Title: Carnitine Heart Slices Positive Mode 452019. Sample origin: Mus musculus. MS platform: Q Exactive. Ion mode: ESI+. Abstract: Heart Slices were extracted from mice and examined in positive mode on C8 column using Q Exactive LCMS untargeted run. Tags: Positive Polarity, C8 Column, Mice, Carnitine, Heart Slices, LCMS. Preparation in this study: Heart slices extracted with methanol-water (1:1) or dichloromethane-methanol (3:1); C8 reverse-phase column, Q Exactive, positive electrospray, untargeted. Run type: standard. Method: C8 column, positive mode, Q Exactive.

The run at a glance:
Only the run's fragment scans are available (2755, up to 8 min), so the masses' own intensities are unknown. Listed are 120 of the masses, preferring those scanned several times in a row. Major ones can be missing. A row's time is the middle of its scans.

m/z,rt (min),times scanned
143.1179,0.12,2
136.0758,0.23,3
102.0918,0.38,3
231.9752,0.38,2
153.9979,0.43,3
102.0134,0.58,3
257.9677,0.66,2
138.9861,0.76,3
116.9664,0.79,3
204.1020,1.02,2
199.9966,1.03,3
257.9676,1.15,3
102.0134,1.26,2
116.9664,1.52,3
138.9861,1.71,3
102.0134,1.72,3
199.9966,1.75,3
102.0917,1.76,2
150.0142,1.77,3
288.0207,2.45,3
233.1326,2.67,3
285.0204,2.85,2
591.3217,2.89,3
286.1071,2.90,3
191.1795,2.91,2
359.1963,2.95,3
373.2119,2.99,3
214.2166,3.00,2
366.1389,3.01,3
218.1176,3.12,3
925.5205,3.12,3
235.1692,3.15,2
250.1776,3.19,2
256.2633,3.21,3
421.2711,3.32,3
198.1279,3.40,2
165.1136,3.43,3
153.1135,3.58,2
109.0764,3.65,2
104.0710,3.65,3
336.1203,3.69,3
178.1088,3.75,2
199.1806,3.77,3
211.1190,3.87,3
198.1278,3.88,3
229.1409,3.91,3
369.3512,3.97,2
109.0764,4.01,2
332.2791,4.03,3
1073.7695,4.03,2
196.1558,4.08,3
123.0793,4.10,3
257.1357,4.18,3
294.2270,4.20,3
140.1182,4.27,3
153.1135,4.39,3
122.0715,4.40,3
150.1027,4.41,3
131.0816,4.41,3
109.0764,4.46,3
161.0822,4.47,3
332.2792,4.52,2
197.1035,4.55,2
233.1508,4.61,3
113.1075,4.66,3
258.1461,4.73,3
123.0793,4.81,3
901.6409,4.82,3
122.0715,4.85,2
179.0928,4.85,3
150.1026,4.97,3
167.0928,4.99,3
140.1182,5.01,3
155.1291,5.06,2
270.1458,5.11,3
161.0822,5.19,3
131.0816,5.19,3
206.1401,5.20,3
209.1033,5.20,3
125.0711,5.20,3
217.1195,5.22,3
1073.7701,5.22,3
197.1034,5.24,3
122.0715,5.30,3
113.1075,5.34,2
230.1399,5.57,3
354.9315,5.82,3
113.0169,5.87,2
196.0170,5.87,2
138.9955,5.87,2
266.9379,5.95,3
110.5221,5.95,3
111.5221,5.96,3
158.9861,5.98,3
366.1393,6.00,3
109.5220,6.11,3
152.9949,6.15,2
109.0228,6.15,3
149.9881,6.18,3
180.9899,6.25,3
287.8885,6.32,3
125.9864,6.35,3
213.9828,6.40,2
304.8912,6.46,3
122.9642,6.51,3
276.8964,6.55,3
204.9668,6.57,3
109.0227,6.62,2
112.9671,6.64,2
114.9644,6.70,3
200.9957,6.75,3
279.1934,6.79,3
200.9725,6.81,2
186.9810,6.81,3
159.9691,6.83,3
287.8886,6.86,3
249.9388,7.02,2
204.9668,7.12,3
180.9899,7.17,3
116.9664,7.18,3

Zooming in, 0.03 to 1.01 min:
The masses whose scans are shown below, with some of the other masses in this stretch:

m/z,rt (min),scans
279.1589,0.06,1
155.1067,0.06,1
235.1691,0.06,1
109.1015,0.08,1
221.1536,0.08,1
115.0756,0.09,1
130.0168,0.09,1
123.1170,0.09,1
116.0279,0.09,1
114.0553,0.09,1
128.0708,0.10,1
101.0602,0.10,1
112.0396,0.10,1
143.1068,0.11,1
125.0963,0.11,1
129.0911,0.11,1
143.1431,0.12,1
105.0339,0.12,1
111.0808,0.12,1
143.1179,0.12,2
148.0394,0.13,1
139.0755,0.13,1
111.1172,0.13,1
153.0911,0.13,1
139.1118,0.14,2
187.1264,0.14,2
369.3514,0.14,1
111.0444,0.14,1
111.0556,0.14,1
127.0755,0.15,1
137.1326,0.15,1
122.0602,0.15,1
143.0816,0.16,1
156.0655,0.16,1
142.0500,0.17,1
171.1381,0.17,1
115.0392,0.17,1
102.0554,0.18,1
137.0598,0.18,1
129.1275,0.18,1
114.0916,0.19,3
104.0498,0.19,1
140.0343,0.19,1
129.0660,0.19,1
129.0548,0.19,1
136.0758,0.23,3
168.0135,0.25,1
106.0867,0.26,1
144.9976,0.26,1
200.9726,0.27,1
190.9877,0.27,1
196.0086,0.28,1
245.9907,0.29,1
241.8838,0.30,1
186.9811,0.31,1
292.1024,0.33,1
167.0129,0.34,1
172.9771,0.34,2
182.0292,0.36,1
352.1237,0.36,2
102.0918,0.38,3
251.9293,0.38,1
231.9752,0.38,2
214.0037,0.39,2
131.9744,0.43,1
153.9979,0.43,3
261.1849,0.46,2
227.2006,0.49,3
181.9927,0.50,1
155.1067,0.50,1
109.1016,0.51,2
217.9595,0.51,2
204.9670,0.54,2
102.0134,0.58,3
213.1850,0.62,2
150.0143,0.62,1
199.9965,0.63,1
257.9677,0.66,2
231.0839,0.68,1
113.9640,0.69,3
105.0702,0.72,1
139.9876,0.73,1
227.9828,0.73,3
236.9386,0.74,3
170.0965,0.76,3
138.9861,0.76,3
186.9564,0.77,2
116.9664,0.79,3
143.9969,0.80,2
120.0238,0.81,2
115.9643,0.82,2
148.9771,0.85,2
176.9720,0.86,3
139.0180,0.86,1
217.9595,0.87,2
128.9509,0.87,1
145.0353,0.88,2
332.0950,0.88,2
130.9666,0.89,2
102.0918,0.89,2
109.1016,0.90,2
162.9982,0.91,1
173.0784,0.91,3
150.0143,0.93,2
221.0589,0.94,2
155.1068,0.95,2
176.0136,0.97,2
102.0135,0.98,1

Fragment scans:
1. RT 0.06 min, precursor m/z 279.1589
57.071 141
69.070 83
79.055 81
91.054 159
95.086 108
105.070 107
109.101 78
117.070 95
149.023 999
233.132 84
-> Ion C16H23O4+, likely [M+H]+ of C16H22O4; structure open. Confidence 1.00. Class: Benzene and substituted derivatives.
Fragment ions:
  149.023 C8H5O3+
  117.070 C9H9+
  109.101 C8H13+
  105.070 C8H9+
  95.086 C7H11+
  91.054 C7H7+
  79.055 C6H7+
  69.070 C5H9+
  57.071 C4H9+

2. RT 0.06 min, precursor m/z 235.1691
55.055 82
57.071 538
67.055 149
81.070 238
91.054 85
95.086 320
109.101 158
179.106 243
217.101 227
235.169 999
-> Ion C15H23O2+, likely [M+H]+ of C15H22O2; structure open. Confidence 0.91.
Fragment ions:
  235.169 precursor
  179.106 C11H15O2+ (C4H8 lost)
  109.101 C8H13+
  95.086 C7H11+
  91.054 C7H7+
  81.070 C6H9+
  67.055 C5H7+
  57.071 C4H9+
  55.055 C4H7+
Candidates for C15H22O2 [M+H]+, with the chance of each:
  3,5-Ditert-butyl-4-hydroxybenzaldehyde, CC(C)(C)c1cc(C=O)cc(C(C)(C)C)c1O (10%)
  3,5-Di-tert-butylsalicylaldehyde, CC(C)(C)c1cc(C=O)c(O)c(C(C)(C)C)c1 (10%)
  3,5-Di-tert-butylbenzoic acid, CC(C)(C)c1cc(C(=O)O)cc(C(C)(C)C)c1 (4%)
  none of these (76%)

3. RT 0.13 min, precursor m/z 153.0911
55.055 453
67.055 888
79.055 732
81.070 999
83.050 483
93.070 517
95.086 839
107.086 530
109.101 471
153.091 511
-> Neutral losses: CO2 to 109.101, CH2O2 to 107.086, C2H4O2 to 93.070. Fragments with one fitting formula: 109.101 C8H13+, 107.086 C8H11+, 95.086 C7H11+, 93.070 C7H9+. No formula scored well. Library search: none.

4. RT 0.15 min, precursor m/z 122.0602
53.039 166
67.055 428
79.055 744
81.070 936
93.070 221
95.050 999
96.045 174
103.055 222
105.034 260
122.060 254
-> Ion formula C7H8NO+; adduct and structure open. Confidence 1.00.
Fragment ions:
  122.060 precursor
  105.034 C7H5O+ (NH3 lost)
  96.045 C5H6NO+ (C2H2 lost)
  95.050 C6H7O+ (HCN lost)
  79.055 C6H7+ (HNCO lost)
  67.055 C5H7+ (C2HNO lost)
  53.039 C4H5+ (C3H3NO lost)
Candidates for C7H9NO2 [M+H-H2O]+, with the chance of each:
  Gabaculine, NC1C=CC=C(C(=O)O)C1 (22%)
  4-[amino(hydroxy)methyl]phenol, NC(O)c1ccc(O)cc1 (10%)
  none of these (68%)

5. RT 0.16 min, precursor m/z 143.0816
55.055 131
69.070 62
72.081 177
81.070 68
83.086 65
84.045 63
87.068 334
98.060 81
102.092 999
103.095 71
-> Ion formula C6H11N2O2+; adduct and structure open. Much of the strong signal is not assigned to this ion.

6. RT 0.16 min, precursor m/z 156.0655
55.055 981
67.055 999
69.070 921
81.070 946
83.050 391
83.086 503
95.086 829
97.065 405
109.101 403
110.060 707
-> Ion formula probably C7H10NO3+. Confidence 0.76.
Fragment ions:
  110.060 C6H8NO+ (CH2O2 lost)
  97.065 C6H9O+ (CHNO2 lost)
  83.050 C5H7O+ (C2H3NO2 lost)
  81.070 C6H9+ (CHNO3 lost)
  69.070 C5H9+ (C2HNO3 lost)
  67.055 C5H7+ (C2H3NO3 lost)
  55.055 C4H7+

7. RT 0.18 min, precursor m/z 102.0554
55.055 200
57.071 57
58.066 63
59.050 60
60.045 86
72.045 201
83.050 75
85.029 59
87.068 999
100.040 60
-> Neutral losses: CH2O to 72.045. Fragments with one fitting formula: 100.040 C4H6NO2+, 85.029 C4H5O2+. No formula scored well. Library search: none.

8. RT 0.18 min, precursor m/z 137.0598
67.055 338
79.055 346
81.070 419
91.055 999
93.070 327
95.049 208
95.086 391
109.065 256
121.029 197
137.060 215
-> Ion formula C8H9O2+; adduct and structure open. Confidence 1.00.
Fragment ions:
  137.060 precursor
  121.029 C7H5O2+ (CH4 lost)
  109.065 C7H9O+ (CO lost)
  95.049 C6H7O+ (C2H2O lost)
  93.070 C7H9+ (CO2 lost)
  91.055 C7H7+ (CH2O2 lost)
  81.070 C6H9+ (C2O2 lost)
  79.055 C6H7+ (C2H2O2 lost)
  67.055 C5H7+ (C3H2O2 lost)

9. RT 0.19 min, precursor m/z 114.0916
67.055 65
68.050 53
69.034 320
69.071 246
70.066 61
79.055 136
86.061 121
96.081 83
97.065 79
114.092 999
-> Ion formula C6H12NO+; adduct and structure open. Confidence 1.00.
Fragment ions:
  114.092 precursor
  97.065 C6H9O+ (NH3 lost)
  96.081 C6H10N+ (H2O lost)
  86.061 C4H8NO+ (C2H4 lost)
  79.055 C6H7+ (H2O + NH3 lost)
  70.066 C4H8N+ (C2H4O lost)
  69.071 C5H9+ (CH3NO lost)
  69.034 C4H5O+ (C2H7N lost)
  68.050 C4H6N+ (C2H6O lost)
  67.055 C5H7+ (CH5NO lost)
Candidates for C6H11NO [M+H]+, with the chance of each:
  Caprolactam, OC1=NCCCCC1 (48%)
  none of these (52%)

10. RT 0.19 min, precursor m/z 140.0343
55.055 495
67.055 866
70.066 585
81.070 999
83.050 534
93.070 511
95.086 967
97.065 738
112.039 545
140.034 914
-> Neutral losses: CO to 112.039. Fragments with one fitting formula: 112.039 C5H6NO2+. No formula scored well. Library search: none.

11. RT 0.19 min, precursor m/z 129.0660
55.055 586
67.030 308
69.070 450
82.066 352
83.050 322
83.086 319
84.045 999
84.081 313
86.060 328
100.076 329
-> Ion C5H9N2O2+, likely [M+H]+ of C5H8N2O2; structure open. Confidence 0.85.
Fragment ions:
  86.060 C4H8NO+ (HNCO lost)
  84.045 C4H6NO+ (CH3NO lost)
  67.030 C3H3N2+ (C2H6O2 lost)
  55.055 C4H7+ (CH2N2O2 lost)
Candidates, with the chance of each:
  5,6-dihydro thymine, CC1CNC(=O)NC1=O as [M+H]+ (11%)
  Glutamine, NC(=O)CCC(N)C(=O)O as [M+H-H2O]+ (5%)
  pyroglutamine, NC1CCC(=O)NC1=O as [M+H]+ (3%)
  none of these (81%)

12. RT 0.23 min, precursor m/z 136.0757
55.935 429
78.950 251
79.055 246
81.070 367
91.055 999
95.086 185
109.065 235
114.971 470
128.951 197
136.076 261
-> Ion formula C8H10NO+; adduct and structure open. Confidence 0.96.
Fragment ions:
  136.076 precursor
  109.065 C7H9O+ (HCN lost)
  91.055 C7H7+ (CH3NO lost)
  81.070 C6H9+ (C2HNO lost)
  79.055 C6H7+ (C2H3NO lost)

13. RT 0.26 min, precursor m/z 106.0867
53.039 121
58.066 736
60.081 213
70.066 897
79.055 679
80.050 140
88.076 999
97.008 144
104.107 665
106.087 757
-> Ion formula C4H12NO2+; adduct and structure open. Confidence 1.00.
Fragment ions:
  106.087 precursor
  88.076 C4H10NO+ (H2O lost)
  70.066 C4H8N+ (2 H2O lost)
  60.081 C3H10N+ (CH2O2 lost)
  58.066 C3H8N+ (CH4O2 lost)
  53.039 C4H5+ (2 H2O + NH3 lost)

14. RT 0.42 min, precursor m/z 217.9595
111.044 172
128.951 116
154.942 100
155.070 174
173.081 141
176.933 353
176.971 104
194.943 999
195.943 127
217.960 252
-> Likely inorganic or metal-containing ion. This scan alone may not settle the call. Confidence 0.78.

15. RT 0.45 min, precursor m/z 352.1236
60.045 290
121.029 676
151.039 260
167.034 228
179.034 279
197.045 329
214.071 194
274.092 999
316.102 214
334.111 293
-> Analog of Aceneuramic acid (CC(=O)NC(C(O)CC(=O)C(=O)O)C(O)C(O)C(O)CO); mass difference +42.0106, +C2H2O. So [M+H]+ of C13H21NO10. Treat the relationship as a lead only.
Fragment ions:
  316.102 C13H18NO8+ (2 H2O lost)
  274.092 C11H16NO7+ (C2H6O3 lost)
  214.071 C9H12NO5+
  179.034 C9H7O4+
  167.034 C8H7O4+
  151.039 C8H7O3+
  121.029 C7H5O2+
  60.045 C2H6NO+

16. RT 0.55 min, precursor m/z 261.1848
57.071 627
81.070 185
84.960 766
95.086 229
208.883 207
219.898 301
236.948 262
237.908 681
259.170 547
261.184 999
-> Ion formula probably C17H25O2+.

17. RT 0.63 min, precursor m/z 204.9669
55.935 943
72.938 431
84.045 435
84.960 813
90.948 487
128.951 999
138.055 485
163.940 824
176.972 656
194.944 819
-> Reads as iron adduct ion (FeC4H7NO5+). Confidence 0.93.

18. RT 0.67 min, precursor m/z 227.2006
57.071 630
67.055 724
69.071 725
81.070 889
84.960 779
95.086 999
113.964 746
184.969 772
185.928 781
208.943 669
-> Ion C14H27O2+, likely [M+H]+ of C14H26O2; structure open.

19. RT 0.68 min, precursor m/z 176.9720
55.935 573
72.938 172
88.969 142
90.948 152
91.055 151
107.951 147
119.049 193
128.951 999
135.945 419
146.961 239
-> Likely inorganic or metal-containing ion. Confidence 0.80.

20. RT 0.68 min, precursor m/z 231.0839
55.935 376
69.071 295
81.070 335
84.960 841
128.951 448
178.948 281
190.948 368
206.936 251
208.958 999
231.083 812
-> Ion formula probably C8H16NaO6+. The call may need more than this one scan. Much of the strong signal is not assigned to this ion.

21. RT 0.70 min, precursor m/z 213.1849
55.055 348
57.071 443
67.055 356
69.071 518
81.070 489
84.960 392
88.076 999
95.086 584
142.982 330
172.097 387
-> Fragments with one fitting formula: 95.086 C7H11+, 81.070 C6H9+. No formula scored well. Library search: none.

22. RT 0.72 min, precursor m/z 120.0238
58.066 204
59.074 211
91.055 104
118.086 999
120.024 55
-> No formula scored well. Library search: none.

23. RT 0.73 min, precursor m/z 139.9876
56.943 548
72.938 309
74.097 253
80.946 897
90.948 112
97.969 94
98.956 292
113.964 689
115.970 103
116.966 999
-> Likely inorganic or metal-containing ion. Confidence 0.80.

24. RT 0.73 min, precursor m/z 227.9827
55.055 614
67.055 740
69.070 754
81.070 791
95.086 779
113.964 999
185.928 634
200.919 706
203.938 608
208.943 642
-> No formula scored well. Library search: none.

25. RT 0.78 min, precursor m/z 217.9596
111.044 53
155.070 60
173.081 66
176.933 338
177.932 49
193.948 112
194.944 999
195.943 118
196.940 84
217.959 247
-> Likely inorganic or metal-containing ion. Confidence 0.80.

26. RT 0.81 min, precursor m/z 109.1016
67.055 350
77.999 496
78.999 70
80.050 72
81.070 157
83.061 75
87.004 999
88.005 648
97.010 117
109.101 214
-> Neutral losses: C2H4 to 81.070, C3H6 to 67.055. No formula scored well. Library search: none.

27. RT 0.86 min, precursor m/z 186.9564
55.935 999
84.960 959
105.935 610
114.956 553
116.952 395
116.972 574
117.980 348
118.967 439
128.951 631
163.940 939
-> Likely inorganic or metal-containing ion. Confidence 0.80.

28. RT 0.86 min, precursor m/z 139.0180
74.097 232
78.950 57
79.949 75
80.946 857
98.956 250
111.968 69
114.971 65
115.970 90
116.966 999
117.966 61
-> Likely inorganic or metal-containing ion. Confidence 0.80.

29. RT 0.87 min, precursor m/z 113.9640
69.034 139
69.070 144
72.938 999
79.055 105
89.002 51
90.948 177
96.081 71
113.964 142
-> Reads as iron adduct ion (FeC2H4NO+). This scan alone may not settle the call. Confidence 0.95.

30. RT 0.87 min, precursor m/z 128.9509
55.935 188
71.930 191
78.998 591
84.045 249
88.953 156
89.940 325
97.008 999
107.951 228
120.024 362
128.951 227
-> No formula scored well. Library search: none.

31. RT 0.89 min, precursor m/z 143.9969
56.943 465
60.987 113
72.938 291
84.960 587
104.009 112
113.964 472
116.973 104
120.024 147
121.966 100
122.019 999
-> Likely inorganic or metal-containing ion. This scan alone may not settle the call. Confidence 0.78.

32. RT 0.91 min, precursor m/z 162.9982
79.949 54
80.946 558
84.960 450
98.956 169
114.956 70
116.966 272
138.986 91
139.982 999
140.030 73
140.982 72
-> Likely inorganic or metal-containing ion. Confidence 0.80.

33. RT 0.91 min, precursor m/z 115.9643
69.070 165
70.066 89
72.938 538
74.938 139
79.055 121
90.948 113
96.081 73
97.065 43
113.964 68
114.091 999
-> No formula scored well. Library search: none.

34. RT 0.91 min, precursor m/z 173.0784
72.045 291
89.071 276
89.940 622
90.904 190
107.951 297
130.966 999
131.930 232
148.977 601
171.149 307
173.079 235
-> Ion formula probably C6H14NaO4+. The call may need more than this one scan. Much of the strong signal is not assigned to this ion.

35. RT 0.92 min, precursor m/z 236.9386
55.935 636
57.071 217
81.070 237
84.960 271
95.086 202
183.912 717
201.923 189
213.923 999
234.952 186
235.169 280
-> Likely inorganic or metal-containing ion. This scan alone may not settle the call. Confidence 0.78.

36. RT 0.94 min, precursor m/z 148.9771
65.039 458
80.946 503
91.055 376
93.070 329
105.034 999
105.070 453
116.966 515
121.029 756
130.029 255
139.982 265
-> No formula scored well. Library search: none.

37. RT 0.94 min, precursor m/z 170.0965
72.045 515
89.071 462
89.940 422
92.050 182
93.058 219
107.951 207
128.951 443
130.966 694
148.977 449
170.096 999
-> Ion formula probably C12H12N+. Much of the strong signal is not assigned to this ion.

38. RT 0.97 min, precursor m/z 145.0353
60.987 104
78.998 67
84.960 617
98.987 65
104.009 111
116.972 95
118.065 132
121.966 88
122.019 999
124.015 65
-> No formula scored well. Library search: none.

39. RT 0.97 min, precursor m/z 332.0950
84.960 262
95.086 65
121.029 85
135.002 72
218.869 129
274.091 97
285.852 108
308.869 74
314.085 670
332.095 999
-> Ion formula probably C11H19NNaO9+. This scan alone may not settle the call. Confidence 0.74.
Fragment ions:
  332.095 precursor
  314.085 C11H17NNaO8+ (H2O lost)
  121.029 C7H5O2+
  95.086 C7H11+

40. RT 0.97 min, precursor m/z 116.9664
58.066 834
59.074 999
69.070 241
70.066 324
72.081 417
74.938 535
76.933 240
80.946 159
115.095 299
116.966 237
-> Neutral losses: 2 H2O to 80.946. No formula scored well. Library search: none.

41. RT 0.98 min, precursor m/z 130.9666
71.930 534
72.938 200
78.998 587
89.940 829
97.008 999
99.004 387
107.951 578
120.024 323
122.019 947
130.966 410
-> Reads as iron adduct ion (FeC2H5NO2+). This scan alone may not settle the call. Confidence 0.95.

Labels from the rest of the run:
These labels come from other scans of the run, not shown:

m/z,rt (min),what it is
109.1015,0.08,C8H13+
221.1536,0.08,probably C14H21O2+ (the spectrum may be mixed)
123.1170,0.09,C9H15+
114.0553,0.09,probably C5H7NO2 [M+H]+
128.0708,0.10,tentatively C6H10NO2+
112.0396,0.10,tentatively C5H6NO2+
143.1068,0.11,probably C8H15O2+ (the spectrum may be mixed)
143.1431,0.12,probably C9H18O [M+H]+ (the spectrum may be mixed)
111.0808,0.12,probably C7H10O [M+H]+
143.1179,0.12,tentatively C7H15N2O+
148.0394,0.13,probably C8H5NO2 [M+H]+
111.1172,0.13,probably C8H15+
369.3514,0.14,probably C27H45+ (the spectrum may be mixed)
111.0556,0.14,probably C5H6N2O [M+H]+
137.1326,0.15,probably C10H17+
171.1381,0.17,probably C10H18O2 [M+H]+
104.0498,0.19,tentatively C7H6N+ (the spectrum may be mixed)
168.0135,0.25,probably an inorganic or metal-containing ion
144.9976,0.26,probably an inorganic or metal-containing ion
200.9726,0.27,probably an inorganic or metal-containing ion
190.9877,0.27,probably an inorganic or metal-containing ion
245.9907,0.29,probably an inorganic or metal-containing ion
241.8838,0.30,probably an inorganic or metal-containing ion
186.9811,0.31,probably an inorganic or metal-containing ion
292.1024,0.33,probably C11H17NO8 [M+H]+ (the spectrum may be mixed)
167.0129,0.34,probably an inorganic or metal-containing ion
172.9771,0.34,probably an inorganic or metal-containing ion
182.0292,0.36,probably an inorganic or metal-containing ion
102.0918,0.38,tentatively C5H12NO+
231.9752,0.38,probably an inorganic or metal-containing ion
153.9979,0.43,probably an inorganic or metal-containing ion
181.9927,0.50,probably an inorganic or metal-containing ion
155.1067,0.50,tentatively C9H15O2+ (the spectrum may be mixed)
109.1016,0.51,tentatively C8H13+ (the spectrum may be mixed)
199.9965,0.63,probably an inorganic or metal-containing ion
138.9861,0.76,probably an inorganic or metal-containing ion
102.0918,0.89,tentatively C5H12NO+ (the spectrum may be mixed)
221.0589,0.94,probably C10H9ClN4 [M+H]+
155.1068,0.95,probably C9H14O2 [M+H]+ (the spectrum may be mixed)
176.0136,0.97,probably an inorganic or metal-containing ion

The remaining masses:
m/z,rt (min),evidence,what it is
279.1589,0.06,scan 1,probably C16H22O4 [M+H]+
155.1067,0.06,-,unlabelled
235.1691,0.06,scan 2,probably C15H22O2 [M+H]+
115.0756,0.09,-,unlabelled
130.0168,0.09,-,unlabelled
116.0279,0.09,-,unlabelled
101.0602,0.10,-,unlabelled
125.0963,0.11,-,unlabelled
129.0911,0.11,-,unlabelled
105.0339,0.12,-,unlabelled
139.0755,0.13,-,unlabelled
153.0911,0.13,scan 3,unlabelled
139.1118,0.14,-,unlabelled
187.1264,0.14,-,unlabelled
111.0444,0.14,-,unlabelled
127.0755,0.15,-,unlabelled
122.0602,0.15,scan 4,C7H8NO+
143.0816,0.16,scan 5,probably C6H11N2O2+ (the spectrum may be mixed)
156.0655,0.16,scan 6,tentatively C7H10NO3+
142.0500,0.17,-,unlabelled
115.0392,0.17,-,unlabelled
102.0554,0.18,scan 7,unlabelled
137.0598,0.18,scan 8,C8H9O2+
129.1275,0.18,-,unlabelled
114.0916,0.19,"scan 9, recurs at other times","C6H12NO+ (perhaps background, or a peak's tail)"
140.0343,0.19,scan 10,unlabelled
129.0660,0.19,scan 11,probably C5H8N2O2 [M+H]+
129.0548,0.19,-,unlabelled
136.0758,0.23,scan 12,C8H10NO+
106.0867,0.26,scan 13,C4H12NO2+
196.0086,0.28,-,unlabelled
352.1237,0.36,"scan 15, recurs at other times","probably C13H21NO10 [M+H]+ (perhaps background, or a peak's tail)"
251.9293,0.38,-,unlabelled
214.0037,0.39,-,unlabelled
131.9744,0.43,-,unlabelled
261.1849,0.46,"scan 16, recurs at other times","tentatively C17H25O2+ (perhaps background, or a peak's tail)"
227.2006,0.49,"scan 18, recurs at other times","probably C14H26O2 [M+H]+ (perhaps background, or a peak's tail)"
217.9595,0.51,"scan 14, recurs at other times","probably an inorganic or metal-containing ion (perhaps background, or a peak's tail)"
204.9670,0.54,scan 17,probably an iron adduct ion
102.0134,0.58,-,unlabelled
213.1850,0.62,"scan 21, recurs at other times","unlabelled (perhaps background, or a peak's tail)"
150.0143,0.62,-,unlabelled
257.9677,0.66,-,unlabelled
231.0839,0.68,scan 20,tentatively C8H16NaO6+ (the spectrum may be mixed)
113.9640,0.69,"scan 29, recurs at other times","probably an iron adduct ion (perhaps background, or a peak's tail)"
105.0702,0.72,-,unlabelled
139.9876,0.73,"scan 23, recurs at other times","probably an inorganic or metal-containing ion (perhaps background, or a peak's tail)"
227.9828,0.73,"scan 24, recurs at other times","unlabelled (perhaps background, or a peak's tail)"
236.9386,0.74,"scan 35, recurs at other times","probably an inorganic or metal-containing ion (perhaps background, or a peak's tail)"
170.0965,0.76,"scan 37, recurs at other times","tentatively C12H12N+ (the spectrum may be mixed) (perhaps background, or a peak's tail)"
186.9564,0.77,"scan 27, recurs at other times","probably an inorganic or metal-containing ion (perhaps background, or a peak's tail)"
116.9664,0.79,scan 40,unlabelled
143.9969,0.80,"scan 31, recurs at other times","probably an inorganic or metal-containing ion (perhaps background, or a peak's tail)"
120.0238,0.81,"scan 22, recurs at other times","unlabelled (perhaps background, or a peak's tail)"
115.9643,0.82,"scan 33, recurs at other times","unlabelled (perhaps background, or a peak's tail)"
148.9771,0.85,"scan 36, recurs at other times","unlabelled (perhaps background, or a peak's tail)"
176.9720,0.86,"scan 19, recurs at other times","probably an inorganic or metal-containing ion (perhaps background, or a peak's tail)"
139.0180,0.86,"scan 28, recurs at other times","probably an inorganic or metal-containing ion (perhaps background, or a peak's tail)"
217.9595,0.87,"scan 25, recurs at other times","probably an inorganic or metal-containing ion (perhaps background, or a peak's tail)"
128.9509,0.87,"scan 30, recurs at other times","unlabelled (perhaps background, or a peak's tail)"
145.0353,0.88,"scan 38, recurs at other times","unlabelled (perhaps background, or a peak's tail)"
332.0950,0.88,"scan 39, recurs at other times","tentatively C11H19NNaO9+ (perhaps background, or a peak's tail)"
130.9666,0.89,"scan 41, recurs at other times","probably an iron adduct ion (perhaps background, or a peak's tail)"
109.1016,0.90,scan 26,unlabelled
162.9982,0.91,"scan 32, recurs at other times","probably an inorganic or metal-containing ion (perhaps background, or a peak's tail)"
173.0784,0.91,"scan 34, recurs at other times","tentatively C6H14NaO4+ (the spectrum may be mixed) (perhaps background, or a peak's tail)"
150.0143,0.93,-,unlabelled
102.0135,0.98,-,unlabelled